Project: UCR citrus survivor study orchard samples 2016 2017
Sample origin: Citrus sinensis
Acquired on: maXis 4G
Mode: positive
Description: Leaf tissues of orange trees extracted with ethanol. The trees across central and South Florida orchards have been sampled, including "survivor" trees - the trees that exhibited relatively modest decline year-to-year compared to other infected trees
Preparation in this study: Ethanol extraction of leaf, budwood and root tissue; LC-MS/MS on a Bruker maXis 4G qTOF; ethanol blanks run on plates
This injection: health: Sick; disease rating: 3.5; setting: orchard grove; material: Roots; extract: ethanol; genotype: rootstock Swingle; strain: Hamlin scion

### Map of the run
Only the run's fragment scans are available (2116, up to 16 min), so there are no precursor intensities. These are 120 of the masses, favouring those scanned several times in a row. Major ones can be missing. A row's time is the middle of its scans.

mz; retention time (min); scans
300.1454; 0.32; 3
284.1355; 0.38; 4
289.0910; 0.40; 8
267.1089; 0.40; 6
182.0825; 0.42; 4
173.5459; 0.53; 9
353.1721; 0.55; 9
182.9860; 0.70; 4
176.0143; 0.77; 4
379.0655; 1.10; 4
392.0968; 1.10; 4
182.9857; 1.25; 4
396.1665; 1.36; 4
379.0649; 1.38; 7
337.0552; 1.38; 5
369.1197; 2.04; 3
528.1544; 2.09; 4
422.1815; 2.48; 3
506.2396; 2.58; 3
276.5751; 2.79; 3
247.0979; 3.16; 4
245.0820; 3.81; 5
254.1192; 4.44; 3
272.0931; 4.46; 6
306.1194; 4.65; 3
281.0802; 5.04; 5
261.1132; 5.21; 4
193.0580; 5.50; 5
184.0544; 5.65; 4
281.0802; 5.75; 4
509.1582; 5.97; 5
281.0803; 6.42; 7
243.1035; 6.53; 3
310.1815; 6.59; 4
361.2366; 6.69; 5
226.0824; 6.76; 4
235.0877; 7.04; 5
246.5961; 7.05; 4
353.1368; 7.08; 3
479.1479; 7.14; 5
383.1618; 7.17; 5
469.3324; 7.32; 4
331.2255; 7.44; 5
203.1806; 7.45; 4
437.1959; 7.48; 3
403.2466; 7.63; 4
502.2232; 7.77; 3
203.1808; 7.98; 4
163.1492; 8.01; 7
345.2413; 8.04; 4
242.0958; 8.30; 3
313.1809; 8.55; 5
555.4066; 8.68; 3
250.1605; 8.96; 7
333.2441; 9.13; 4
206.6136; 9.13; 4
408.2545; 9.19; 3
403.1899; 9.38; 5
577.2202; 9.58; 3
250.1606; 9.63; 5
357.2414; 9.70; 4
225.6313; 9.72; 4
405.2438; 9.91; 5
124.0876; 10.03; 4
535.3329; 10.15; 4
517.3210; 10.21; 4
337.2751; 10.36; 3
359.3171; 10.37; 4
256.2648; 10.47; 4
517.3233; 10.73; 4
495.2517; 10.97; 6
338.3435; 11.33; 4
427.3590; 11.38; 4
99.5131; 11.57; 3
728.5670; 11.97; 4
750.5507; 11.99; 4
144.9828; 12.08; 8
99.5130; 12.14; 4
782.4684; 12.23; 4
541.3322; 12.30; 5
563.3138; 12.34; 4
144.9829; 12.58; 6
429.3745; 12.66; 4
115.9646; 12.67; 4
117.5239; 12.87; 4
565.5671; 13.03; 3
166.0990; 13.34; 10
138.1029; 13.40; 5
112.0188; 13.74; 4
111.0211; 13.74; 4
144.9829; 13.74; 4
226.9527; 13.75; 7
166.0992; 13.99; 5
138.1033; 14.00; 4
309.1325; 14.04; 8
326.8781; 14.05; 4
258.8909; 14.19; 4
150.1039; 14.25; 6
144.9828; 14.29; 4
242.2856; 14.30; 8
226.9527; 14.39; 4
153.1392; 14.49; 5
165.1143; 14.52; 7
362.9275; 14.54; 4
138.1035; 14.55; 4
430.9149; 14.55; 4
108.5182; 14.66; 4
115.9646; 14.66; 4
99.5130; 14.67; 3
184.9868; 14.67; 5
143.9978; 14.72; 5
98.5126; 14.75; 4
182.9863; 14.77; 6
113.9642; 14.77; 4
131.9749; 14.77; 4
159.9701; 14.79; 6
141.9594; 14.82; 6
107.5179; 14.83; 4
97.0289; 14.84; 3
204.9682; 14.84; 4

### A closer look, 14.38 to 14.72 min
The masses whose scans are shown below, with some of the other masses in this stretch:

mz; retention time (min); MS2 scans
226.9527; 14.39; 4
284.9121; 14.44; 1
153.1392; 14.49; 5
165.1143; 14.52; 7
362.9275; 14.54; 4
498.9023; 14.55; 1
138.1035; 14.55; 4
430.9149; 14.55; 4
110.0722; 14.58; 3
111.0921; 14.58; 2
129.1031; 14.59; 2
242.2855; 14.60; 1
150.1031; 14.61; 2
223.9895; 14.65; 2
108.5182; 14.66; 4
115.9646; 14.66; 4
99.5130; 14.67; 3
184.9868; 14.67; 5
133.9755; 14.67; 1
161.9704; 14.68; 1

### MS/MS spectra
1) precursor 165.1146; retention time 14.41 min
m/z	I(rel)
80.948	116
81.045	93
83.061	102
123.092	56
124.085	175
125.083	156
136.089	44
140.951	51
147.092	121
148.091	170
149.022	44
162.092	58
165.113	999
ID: Best ion formula, uncertain: C8H13N4+. A better scan would help confirm this.

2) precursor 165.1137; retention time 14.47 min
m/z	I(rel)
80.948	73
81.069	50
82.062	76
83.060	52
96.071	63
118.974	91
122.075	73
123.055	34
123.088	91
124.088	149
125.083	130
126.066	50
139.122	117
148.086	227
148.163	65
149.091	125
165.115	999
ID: Composition C8H13N4+; not identified further.

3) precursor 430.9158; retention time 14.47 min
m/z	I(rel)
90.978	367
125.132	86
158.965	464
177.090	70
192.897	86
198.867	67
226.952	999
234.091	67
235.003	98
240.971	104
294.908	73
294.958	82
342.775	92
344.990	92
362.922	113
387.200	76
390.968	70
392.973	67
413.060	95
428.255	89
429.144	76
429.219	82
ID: Reads as salt cluster ion. A better scan would help confirm this. Estimated probability 0.74.

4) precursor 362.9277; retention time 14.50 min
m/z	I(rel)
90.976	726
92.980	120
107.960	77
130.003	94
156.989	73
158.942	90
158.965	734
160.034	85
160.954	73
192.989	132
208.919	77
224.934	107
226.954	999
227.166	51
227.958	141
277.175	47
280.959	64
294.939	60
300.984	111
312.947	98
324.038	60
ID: Reads as salt cluster ion. Estimated probability 0.80.

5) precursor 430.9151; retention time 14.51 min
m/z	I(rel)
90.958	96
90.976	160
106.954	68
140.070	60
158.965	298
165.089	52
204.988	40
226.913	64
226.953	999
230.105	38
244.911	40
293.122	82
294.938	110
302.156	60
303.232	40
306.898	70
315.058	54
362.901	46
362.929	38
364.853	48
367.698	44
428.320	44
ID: Reads as salt cluster ion. Estimated probability 0.80.

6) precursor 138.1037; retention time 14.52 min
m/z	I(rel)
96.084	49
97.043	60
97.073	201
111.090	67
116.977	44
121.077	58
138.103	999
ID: Best ion formula, uncertain: C7H12N3+. A better scan would help confirm this.

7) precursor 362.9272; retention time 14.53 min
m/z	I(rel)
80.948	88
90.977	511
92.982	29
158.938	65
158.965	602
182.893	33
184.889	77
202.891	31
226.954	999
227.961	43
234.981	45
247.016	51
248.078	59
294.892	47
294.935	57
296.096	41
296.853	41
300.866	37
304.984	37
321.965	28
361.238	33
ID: Reads as salt cluster ion. Estimated probability 0.80.

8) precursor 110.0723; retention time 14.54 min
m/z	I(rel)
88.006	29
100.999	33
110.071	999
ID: Composition C5H8N3+; not identified further. A better scan would help confirm this.

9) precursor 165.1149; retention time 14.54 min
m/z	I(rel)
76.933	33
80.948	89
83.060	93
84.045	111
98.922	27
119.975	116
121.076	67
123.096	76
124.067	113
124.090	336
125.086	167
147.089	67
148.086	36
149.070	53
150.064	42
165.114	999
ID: Best ion formula, uncertain: C8H13N4+. A better scan would help confirm this.

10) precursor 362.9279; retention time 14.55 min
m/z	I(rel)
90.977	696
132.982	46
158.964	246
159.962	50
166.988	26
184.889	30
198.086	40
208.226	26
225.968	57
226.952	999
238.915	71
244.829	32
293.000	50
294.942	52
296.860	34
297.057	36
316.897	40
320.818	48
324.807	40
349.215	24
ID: Reads as salt cluster ion. Estimated probability 0.80.

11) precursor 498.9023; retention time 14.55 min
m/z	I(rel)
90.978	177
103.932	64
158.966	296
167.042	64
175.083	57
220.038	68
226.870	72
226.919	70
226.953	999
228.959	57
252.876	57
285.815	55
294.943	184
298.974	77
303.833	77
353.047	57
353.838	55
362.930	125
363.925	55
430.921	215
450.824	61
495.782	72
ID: Reads as salt cluster ion. A better scan would help confirm this. Estimated probability 0.75.

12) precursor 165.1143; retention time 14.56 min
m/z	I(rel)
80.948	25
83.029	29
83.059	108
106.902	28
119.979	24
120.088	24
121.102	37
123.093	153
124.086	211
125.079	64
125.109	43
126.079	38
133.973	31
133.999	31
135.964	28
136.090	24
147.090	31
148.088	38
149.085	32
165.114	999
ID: Composition C8H13N4+; not identified further. A better scan would help confirm this.

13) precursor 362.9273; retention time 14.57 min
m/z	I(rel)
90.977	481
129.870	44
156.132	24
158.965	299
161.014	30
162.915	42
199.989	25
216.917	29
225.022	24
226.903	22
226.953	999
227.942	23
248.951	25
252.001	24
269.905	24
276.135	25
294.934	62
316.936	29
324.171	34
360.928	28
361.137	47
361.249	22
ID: Reads as salt cluster ion. Estimated probability 0.80.

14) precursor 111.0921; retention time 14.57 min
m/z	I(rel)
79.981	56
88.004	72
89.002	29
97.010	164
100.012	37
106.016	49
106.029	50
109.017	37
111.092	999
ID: Best ion formula, uncertain: C6H11N2+. A better scan would help confirm this.

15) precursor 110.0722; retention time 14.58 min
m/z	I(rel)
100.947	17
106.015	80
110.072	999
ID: Best ion formula, uncertain: C5H8N3+. A better scan would help confirm this.

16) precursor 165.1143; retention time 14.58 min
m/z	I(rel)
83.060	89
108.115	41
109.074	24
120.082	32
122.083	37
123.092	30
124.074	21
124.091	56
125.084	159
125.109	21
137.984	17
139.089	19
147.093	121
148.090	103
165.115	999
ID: Best ion formula, uncertain: C8H13N4+. A better scan would help confirm this.

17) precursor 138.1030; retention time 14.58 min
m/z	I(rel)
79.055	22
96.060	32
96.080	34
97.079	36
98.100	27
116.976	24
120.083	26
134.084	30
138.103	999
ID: Composition C7H12N3+; not identified further. A better scan would help confirm this.

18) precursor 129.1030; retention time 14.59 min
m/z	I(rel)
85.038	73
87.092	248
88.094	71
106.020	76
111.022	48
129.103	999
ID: Best ion formula, uncertain: C6H13N2O+.

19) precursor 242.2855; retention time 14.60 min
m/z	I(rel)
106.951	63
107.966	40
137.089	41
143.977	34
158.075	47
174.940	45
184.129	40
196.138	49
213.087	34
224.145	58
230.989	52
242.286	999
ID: Best ion formula, uncertain: C16H36N+. A better scan would help confirm this.

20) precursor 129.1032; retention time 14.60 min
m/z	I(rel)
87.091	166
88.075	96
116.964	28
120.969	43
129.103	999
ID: Best ion formula, uncertain: C6H13N2O+. Estimated probability 0.89.
Peak formulas, by exact mass:
  129.103 C6H13N2O+ (precursor)
  88.075 C4H10NO+
  87.091 C4H11N2+

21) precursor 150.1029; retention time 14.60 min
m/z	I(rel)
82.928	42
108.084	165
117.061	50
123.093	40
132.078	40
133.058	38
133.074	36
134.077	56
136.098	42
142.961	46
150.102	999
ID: Composition C8H12N3+; not identified further. A better scan would help confirm this.

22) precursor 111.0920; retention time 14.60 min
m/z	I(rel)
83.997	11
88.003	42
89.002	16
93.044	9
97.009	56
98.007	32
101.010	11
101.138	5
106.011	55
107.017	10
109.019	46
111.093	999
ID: Best ion formula, uncertain: C6H11N2+. A better scan would help confirm this.

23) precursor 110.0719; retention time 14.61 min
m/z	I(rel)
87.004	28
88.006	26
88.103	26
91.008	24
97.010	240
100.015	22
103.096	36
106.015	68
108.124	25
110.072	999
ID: Best ion formula, uncertain: C5H8N3+.

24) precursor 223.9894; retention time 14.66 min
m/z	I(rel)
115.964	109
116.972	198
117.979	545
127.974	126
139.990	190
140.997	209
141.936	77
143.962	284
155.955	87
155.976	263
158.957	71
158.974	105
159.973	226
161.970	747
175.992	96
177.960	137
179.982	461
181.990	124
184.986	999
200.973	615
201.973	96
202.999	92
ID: Reads as inorganic or metal-containing ion. Estimated probability 0.80.

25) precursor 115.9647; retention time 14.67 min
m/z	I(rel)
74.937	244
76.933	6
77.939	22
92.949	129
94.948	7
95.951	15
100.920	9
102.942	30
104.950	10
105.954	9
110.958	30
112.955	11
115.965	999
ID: Reads as inorganic or metal-containing ion. Estimated probability 0.80.

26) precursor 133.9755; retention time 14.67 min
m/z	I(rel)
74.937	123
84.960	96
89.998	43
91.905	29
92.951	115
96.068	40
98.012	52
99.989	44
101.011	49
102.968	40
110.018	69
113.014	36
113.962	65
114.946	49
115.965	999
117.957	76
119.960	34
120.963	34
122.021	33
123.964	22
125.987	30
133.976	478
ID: Reads as inorganic or metal-containing ion. Estimated probability 0.80.

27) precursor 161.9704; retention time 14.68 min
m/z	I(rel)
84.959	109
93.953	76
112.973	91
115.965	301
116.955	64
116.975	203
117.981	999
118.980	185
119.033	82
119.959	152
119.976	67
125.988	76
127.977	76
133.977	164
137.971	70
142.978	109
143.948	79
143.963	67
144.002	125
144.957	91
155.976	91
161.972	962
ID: Reads as inorganic or metal-containing ion. A better scan would help confirm this. Estimated probability 0.77.

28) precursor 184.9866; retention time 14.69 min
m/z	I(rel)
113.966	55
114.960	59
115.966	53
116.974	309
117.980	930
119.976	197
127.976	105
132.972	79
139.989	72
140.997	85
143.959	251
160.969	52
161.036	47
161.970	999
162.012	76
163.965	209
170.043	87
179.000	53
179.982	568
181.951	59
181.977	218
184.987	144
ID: Reads as inorganic or metal-containing ion. Estimated probability 0.80.

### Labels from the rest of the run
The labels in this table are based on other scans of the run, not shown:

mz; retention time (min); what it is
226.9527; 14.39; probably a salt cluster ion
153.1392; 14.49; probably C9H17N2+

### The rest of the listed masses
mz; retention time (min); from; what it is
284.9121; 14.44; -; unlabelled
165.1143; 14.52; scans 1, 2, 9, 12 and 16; tentatively C8H13N4+
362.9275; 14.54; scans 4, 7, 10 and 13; probably a salt cluster ion
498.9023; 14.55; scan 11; probably a salt cluster ion
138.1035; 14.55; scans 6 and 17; tentatively C7H12N3+
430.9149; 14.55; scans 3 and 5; probably a salt cluster ion
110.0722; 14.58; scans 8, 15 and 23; probably C5H8N3+
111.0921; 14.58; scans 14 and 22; tentatively C6H11N2+
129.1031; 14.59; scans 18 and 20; tentatively C6H13N2O+
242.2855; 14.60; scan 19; tentatively C16H36N+
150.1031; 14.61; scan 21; probably C8H12N3+
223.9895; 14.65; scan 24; probably an inorganic or metal-containing ion
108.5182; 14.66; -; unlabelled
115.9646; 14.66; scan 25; probably an inorganic or metal-containing ion
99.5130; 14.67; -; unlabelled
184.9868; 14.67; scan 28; probably an inorganic or metal-containing ion
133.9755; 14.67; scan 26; probably an inorganic or metal-containing ion
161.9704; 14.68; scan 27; probably an inorganic or metal-containing ion